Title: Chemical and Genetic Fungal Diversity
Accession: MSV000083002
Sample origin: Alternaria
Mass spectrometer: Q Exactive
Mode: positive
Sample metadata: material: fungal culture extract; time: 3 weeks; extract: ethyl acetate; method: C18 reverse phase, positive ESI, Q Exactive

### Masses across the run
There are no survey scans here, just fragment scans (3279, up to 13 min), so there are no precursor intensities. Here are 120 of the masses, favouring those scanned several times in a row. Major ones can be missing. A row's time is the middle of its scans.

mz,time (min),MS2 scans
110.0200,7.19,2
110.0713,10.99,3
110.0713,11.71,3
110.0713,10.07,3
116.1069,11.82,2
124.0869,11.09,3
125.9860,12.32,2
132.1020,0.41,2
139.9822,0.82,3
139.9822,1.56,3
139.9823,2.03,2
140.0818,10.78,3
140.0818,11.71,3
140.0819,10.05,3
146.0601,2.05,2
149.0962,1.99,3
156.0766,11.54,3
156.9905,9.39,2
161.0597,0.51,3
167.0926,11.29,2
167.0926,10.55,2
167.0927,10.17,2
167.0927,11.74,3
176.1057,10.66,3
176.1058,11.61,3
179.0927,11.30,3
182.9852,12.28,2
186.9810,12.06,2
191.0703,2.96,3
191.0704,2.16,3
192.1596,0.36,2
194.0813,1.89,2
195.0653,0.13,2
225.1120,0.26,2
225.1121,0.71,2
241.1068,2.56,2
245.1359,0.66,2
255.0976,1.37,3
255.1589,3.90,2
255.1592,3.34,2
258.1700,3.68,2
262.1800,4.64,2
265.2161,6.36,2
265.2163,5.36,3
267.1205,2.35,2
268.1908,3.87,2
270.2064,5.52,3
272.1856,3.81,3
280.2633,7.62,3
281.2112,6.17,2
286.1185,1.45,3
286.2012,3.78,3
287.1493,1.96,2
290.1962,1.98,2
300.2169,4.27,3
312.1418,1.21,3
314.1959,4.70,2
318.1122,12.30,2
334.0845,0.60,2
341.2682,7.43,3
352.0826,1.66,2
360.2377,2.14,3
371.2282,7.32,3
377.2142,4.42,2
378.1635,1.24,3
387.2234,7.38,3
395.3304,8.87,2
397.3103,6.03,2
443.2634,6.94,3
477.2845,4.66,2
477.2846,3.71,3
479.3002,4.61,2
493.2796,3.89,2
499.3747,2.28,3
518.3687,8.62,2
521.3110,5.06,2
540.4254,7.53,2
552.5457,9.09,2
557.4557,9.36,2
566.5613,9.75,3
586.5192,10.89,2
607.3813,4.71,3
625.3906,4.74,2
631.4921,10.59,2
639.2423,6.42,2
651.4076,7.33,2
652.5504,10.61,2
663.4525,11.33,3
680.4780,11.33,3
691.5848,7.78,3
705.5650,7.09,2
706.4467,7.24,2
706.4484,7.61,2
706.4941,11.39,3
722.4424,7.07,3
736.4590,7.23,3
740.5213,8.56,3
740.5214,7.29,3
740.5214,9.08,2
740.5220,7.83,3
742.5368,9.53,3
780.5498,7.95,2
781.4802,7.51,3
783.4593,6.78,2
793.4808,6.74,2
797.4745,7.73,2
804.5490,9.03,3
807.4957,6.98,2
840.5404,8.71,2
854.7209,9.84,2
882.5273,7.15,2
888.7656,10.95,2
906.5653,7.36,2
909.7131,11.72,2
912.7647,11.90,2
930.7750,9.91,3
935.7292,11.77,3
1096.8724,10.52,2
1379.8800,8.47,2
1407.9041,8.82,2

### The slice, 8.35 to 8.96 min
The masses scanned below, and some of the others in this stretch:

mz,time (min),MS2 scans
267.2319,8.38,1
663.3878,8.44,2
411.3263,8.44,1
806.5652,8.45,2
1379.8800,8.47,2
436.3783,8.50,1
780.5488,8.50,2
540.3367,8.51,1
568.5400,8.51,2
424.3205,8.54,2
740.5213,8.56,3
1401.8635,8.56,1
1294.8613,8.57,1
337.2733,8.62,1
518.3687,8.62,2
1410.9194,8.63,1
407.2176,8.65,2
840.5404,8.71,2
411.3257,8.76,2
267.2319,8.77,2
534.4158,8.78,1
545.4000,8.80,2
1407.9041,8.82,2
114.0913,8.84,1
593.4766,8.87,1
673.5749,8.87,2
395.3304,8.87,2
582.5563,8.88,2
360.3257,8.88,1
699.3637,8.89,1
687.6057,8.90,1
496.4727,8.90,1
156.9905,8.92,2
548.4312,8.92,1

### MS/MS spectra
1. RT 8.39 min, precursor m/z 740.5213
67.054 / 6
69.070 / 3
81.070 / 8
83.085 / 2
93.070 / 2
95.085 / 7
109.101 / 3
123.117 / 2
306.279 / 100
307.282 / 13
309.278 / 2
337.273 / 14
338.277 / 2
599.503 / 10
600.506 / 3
Ion C41H75NO8P+, likely [M+H]+ of C41H74NO8P; structure open. Confidence 0.98.
Peaks: m/z 599.503 C39H67O4+ | m/z 337.273 C21H37O3+ | m/z 306.279 C20H36NO+ | m/z 95.085 C7H11+ | m/z 81.070 C6H9+ | m/z 67.054 C5H7+

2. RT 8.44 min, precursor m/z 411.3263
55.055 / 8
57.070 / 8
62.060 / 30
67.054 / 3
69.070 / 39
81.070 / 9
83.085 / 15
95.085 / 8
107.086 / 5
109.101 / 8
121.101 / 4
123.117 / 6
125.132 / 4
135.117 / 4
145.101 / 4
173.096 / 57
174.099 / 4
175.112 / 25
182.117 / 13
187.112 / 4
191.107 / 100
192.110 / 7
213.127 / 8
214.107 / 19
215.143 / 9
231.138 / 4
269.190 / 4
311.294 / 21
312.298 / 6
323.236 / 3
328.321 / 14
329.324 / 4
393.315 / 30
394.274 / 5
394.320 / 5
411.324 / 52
Ion C28H43O2+, likely [M+H]+ of C28H42O2; structure open. Confidence 0.85. Likely class: Steroids and steroid derivatives.
Peaks: m/z 411.324 precursor | m/z 393.315 C28H41O+ | m/z 311.294 C20H39O2+ | m/z 215.143 C15H19O+ | m/z 213.127 C15H17O+ | m/z 191.107 C12H15O2+ | m/z 175.112 C12H15O+ | m/z 173.096 C12H13O+ | m/z 123.117 C9H15+ | m/z 109.101 C8H13+ | m/z 107.086 C8H11+ | m/z 95.085 C7H11+ | m/z 83.085 C6H11+ | m/z 81.070 C6H9+ | m/z 69.070 C5H9+ | m/z 57.070 C4H9+ | m/z 55.055 C4H7+
Structure candidates, most likely first: CC(C)C(C)C=CC(C)C1CCC2C3=C(CCC21C)C1(C)CCC(O)CC1=CC3=O as [M+H]+, p=0.44 | Ergosterol peroxide, CC(C)C(C)C=CC(C)C1CCC2C1(C)CCC1C23C=CC2(CC(O)CCC12C)OO3 as [M+H-H2O]+, p=0.04 | not listed, p=0.52

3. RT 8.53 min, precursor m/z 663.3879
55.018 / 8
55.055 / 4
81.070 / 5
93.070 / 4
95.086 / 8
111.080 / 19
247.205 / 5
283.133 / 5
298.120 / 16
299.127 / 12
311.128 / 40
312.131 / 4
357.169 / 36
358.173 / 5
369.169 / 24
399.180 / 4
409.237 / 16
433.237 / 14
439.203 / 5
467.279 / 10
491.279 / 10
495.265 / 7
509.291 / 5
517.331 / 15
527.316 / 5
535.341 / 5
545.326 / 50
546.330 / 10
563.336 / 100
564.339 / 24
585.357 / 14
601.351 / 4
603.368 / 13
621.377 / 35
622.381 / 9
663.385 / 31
Tentative formulas, best first: C40H55O8+, score 0.85. The first would be C40H54O8 as [M+H]+. Assuming C40H55O8+: fragments: 621.377 C38H53O7+, 603.368 C38H51O6+, 601.351 C38H49O6+, 585.357 C38H49O5+, 563.336 C35H47O6+, 545.326 C35H45O5+, 535.341 C34H47O5+, 527.316 C35H43O4+, 517.331 C34H45O4+, 509.291 C31H41O6+, 491.279 C31H39O5+, 467.279 C29H39O5+, 433.237 C28H33O4+, 409.237 C26H33O4+, 399.180 C23H27O6+, 369.169 C22H25O5+, 357.169 C21H25O5+, 311.128 C19H19O4+, 299.127 C18H19O4+, 283.133 C18H19O3+, 247.205 C17H27O+, 111.080 C7H11O+, 95.086 C7H11+, 93.070 C7H9+, 81.070 C6H9+, 55.018 C3H3O+. Neutral losses: C2H2O to 621.377, C2H4O2 to 603.368, C6H10O4 to 517.331.

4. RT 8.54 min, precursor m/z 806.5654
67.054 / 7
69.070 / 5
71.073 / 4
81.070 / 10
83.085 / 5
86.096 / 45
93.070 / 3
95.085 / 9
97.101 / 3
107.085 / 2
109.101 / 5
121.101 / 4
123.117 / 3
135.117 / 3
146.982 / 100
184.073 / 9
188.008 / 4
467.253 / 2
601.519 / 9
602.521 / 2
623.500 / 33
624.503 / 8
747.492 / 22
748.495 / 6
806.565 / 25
Ion C44H82NNaO8P+, likely [M+Na]+ of C44H82NO8P; structure open. Confidence 0.84.
Peaks: m/z 806.565 precursor | m/z 747.492 C41H73NaO8P+ | m/z 601.519 C39H69O4+ | m/z 146.982 C2H5NaO4P+ | m/z 109.101 C8H13+ | m/z 95.085 C7H11+ | m/z 86.096 C5H12N+ | m/z 83.085 C6H11+ | m/z 81.070 C6H9+ | m/z 69.070 C5H9+ | m/z 67.054 C5H7+

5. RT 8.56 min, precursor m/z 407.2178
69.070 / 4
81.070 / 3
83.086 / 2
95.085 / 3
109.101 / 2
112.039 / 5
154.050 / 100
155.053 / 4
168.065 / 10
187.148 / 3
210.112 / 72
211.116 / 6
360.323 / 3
Tentative formulas, best first: C21H31N2O6+, score 0.37. By mass alone: 168.065 C8H10NO3+, 154.050 C7H8NO3+, 112.039 C5H6NO2+.

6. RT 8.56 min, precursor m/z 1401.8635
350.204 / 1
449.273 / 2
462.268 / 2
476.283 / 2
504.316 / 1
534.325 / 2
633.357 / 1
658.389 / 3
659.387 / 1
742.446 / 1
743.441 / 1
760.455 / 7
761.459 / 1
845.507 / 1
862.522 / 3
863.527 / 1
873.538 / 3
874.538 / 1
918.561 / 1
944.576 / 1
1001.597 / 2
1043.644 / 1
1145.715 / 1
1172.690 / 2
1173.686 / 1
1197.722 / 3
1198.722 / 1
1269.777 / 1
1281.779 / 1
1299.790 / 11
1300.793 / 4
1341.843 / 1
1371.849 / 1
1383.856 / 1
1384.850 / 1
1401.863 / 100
Neutral losses: H2O to 1383.856, C2H4O2 to 1341.843.

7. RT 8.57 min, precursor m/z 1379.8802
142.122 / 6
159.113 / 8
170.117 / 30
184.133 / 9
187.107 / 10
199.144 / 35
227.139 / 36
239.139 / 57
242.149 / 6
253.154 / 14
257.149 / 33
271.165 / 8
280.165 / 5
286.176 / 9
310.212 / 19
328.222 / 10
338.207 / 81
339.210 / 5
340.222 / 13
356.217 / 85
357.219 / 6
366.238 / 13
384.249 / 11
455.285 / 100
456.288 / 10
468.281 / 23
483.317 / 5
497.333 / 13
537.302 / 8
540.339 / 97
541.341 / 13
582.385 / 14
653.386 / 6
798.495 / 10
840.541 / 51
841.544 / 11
By mass alone: 170.117 C9H16NO2+, 159.113 C7H15N2O2+, 142.122 C8H16NO+.

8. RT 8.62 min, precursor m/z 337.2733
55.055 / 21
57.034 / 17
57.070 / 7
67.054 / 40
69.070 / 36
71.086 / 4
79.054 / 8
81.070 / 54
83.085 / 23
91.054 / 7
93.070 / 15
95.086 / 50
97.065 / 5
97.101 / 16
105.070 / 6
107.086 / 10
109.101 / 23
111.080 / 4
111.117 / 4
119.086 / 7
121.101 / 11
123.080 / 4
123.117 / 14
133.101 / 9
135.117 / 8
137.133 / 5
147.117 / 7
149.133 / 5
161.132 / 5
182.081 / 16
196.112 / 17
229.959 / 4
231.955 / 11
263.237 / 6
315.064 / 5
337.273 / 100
A weak lead: MG 18:2, C21H38O4, [M+H-H2O]+. Confidence 0.70.
Peaks: m/z 337.273 precursor | m/z 263.237 C18H31O+ | m/z 161.132 C12H17+ | m/z 149.133 C11H17+ | m/z 147.117 C11H15+ | m/z 137.133 C10H17+ | m/z 135.117 C10H15+ | m/z 133.101 C10H13+ | m/z 123.117 C9H15+ | m/z 123.080 C8H11O+ | m/z 119.086 C9H11+ | m/z 111.117 C8H15+ | m/z 111.080 C7H11O+ | m/z 109.101 C8H13+ | m/z 107.086 C8H11+ | m/z 105.070 C8H9+ | m/z 97.101 C7H13+ | m/z 97.065 C6H9O+ | m/z 95.086 C7H11+ | m/z 93.070 C7H9+ | m/z 91.054 C7H7+ | m/z 83.085 C6H11+ | m/z 81.070 C6H9+ | m/z 79.054 C6H7+ | m/z 71.086 C5H11+ | m/z 69.070 C5H9+ | m/z 67.054 C5H7+ | m/z 57.070 C4H9+ | m/z 57.034 C3H5O+ | m/z 55.055 C4H7+

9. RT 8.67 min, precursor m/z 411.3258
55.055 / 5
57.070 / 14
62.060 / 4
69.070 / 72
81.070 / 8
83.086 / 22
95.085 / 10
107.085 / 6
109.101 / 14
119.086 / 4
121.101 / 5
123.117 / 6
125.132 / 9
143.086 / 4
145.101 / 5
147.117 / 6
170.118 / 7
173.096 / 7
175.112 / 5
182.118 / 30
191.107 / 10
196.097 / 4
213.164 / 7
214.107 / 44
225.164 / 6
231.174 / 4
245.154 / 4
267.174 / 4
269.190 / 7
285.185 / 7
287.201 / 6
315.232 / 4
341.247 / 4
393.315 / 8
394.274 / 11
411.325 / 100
Ion C28H43O2+, likely [M+H]+ of C28H42O2; structure open. This scan alone may not settle the call. Confidence 0.80.
Peaks: m/z 411.325 precursor | m/z 393.315 C28H41O+ | m/z 341.247 C23H33O2+ | m/z 315.232 C21H31O2+ | m/z 287.201 C19H27O2+ | m/z 285.185 C19H25O2+ | m/z 269.190 C19H25O+ | m/z 267.174 C19H23O+ | m/z 245.154 C16H21O2+ | m/z 231.174 C16H23O+ | m/z 225.164 C17H21+ | m/z 213.164 C16H21+ | m/z 191.107 C12H15O2+ | m/z 175.112 C12H15O+ | m/z 173.096 C12H13O+ | m/z 147.117 C11H15+ | m/z 145.101 C11H13+ | m/z 143.086 C11H11+ | m/z 125.132 C9H17+ | m/z 123.117 C9H15+ | m/z 119.086 C9H11+ | m/z 109.101 C8H13+ | m/z 107.085 C8H11+ | m/z 95.085 C7H11+ | m/z 83.086 C6H11+ | m/z 81.070 C6H9+ | m/z 69.070 C5H9+ | m/z 57.070 C4H9+ | m/z 55.055 C4H7+
Structure candidates, most likely first: CC(C)C(C)C=CC(C)C1CCC2C3=C(CCC21C)C1(C)CCC(O)CC1=CC3=O as [M+H]+, p=0.29 | Ergosterol peroxide, CC(C)C(C)C=CC(C)C1CCC2C1(C)CCC1C23C=CC2(CC(O)CCC12C)OO3 as [M+H-H2O]+, p=0.04 | not listed, p=0.67

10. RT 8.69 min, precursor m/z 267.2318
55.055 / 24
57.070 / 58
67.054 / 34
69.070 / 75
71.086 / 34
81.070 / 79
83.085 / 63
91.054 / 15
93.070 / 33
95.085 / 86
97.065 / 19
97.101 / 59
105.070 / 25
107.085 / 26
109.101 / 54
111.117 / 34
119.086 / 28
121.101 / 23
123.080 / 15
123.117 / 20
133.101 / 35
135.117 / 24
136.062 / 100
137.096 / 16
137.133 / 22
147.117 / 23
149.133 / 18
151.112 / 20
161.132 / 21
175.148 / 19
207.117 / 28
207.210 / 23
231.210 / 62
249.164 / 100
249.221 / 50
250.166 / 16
Composition C17H31O2+; not identified further. Confidence 1.00.
Peaks: m/z 249.221 C17H29O+ | m/z 231.210 C17H27+ | m/z 207.210 C15H27+ | m/z 151.112 C10H15O+ | m/z 149.133 C11H17+ | m/z 137.133 C10H17+ | m/z 137.096 C9H13O+ | m/z 135.117 C10H15+ | m/z 133.101 C10H13+ | m/z 123.117 C9H15+ | m/z 123.080 C8H11O+ | m/z 119.086 C9H11+ | m/z 111.117 C8H15+ | m/z 109.101 C8H13+ | m/z 107.085 C8H11+ | m/z 105.070 C8H9+ | m/z 97.101 C7H13+ | m/z 97.065 C6H9O+ | m/z 95.085 C7H11+ | m/z 93.070 C7H9+ | m/z 91.054 C7H7+ | m/z 83.085 C6H11+ | m/z 81.070 C6H9+ | m/z 71.086 C5H11+ | m/z 69.070 C5H9+ | m/z 67.054 C5H7+ | m/z 57.070 C4H9+ | m/z 55.055 C4H7+

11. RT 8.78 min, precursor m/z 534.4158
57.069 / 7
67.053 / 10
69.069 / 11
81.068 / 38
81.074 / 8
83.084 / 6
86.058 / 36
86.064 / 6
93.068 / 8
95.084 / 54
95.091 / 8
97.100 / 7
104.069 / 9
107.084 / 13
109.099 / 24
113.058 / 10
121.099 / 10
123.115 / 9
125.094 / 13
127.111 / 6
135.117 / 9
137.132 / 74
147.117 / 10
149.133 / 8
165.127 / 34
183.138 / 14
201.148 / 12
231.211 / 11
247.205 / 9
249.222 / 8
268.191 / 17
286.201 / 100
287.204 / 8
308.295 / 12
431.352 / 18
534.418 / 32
By mass alone: 165.127 C11H17O+, 149.133 C11H17+, 147.117 C11H15+, 137.132 C10H17+, 135.117 C10H15+, 127.111 C8H15O+.

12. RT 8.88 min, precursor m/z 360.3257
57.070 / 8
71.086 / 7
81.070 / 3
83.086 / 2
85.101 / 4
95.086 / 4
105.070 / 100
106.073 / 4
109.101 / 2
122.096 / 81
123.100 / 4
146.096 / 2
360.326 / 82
Ion C24H42NO+, likely [M+H]+ of C24H41NO; structure open. Confidence 0.98. Likely class: Fatty Acyls.
Peaks: m/z 360.326 precursor | m/z 122.096 C8H12N+ | m/z 105.070 C8H9+ | m/z 95.086 C7H11+ | m/z 71.086 C5H11+ | m/z 57.070 C4H9+

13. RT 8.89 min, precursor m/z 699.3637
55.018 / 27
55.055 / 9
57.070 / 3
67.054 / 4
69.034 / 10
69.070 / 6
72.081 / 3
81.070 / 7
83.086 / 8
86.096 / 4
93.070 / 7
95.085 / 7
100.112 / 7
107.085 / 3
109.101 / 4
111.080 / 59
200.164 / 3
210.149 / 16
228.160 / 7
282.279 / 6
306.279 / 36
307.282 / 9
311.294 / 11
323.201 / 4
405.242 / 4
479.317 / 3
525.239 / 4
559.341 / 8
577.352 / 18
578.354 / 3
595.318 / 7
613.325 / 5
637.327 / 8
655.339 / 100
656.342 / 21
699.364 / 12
Tentative formulas, best first: C41H51N2O8+, score 0.09. By mass alone: 111.080 C7H11O+, 100.112 C6H14N+, 95.085 C7H11+, 93.070 C7H9+, 83.086 C6H11+, 81.070 C6H9+, 69.070 C5H9+, 69.034 C4H5O+, 55.055 C4H7+, 55.018 C3H3O+.

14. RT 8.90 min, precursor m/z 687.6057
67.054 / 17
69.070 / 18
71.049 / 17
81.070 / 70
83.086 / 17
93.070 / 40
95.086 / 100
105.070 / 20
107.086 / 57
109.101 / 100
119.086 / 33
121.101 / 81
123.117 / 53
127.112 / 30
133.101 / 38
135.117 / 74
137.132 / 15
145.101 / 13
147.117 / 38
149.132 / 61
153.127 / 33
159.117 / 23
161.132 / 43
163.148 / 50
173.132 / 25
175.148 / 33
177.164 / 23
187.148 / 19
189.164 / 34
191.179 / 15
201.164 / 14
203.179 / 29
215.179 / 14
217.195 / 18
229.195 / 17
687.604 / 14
Formula C48H78O2 ([M+H]+), rings plus double bonds: 10. No structure assigned.
Peaks: m/z 687.604 precursor | m/z 229.195 C17H25+ | m/z 217.195 C16H25+ | m/z 215.179 C16H23+ | m/z 203.179 C15H23+ | m/z 201.164 C15H21+ | m/z 191.179 C14H23+ | m/z 189.164 C14H21+ | m/z 187.148 C14H19+ | m/z 177.164 C13H21+ | m/z 175.148 C13H19+ | m/z 173.132 C13H17+ | m/z 163.148 C12H19+ | m/z 161.132 C12H17+ | m/z 159.117 C12H15+ | m/z 153.127 C10H17O+ | m/z 149.132 C11H17+ | m/z 147.117 C11H15+ | m/z 145.101 C11H13+ | m/z 137.132 C10H17+ | m/z 135.117 C10H15+ | m/z 133.101 C10H13+ | m/z 127.112 C8H15O+ | m/z 123.117 C9H15+ | m/z 119.086 C9H11+ | m/z 109.101 C8H13+ | m/z 107.086 C8H11+ | m/z 105.070 C8H9+ | m/z 95.086 C7H11+ | m/z 93.070 C7H9+ | m/z 83.086 C6H11+ | m/z 81.070 C6H9+ | m/z 71.049 C4H7O+ | m/z 69.070 C5H9+ | m/z 67.054 C5H7+

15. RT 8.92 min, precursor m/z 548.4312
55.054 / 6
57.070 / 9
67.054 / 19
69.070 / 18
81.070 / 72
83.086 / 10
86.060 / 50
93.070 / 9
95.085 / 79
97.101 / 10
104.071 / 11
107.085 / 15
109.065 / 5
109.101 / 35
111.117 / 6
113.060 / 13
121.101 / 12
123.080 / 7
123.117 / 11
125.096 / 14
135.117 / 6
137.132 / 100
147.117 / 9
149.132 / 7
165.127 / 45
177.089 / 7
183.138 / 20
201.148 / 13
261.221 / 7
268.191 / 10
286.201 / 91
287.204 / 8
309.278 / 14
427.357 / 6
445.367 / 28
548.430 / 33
Best ion formula, uncertain: C33H58NO5+. Confidence 0.88.
Peaks: m/z 548.430 precursor | m/z 445.367 C29H49O3+ | m/z 427.357 C29H47O2+ | m/z 309.278 C20H37O2+ | m/z 286.201 C15H28NO4+ | m/z 268.191 C15H26NO3+ | m/z 261.221 C18H29O+ | m/z 201.148 C11H21O3+ | m/z 183.138 C11H19O2+ | m/z 165.127 C11H17O+ | m/z 149.132 C11H17+ | m/z 147.117 C11H15+ | m/z 137.132 C10H17+ | m/z 135.117 C10H15+ | m/z 125.096 C8H13O+ | m/z 123.117 C9H15+ | m/z 123.080 C8H11O+ | m/z 113.060 C6H9O2+ | m/z 111.117 C8H15+ | m/z 109.101 C8H13+ | m/z 109.065 C7H9O+ | m/z 107.085 C8H11+ | m/z 104.071 C4H10NO2+ | m/z 97.101 C7H13+ | m/z 95.085 C7H11+ | m/z 93.070 C7H9+ | m/z 86.060 C4H8NO+ | m/z 83.086 C6H11+ | m/z 81.070 C6H9+ | m/z 69.070 C5H9+ | m/z 67.054 C5H7+ | m/z 57.070 C4H9+ | m/z 55.054 C4H7+

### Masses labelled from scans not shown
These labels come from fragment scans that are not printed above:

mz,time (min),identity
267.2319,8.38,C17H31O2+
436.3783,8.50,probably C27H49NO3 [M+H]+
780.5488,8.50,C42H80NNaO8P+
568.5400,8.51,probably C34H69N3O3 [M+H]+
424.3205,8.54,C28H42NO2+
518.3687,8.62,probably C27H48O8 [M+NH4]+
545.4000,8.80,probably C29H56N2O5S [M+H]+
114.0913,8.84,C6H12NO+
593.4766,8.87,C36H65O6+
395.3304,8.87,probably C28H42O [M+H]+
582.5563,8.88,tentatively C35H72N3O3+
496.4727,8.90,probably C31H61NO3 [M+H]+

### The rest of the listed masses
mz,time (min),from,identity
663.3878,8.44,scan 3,unassigned
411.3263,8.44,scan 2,probably C28H42O2 [M+H]+
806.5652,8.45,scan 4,probably C44H82NO8P [M+Na]+
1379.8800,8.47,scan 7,unassigned
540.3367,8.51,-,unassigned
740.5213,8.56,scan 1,probably C41H74NO8P [M+H]+
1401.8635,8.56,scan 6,unassigned
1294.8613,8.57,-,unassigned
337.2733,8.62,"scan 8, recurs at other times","tentatively MG 18:2, C21H38O4 [M+H-H2O]+ (perhaps background, or a peak's tail)"
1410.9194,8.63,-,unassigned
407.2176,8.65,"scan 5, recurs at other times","unassigned (perhaps background, or a peak's tail)"
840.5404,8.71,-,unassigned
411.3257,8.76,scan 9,probably C28H42O2 [M+H]+
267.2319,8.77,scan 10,C17H31O2+
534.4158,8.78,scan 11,unassigned
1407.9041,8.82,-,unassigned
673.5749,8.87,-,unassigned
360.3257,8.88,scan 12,probably C24H41NO [M+H]+
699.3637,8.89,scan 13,unassigned
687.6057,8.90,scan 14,probably C48H78O2 [M+H]+
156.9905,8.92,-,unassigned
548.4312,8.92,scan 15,tentatively C33H58NO5+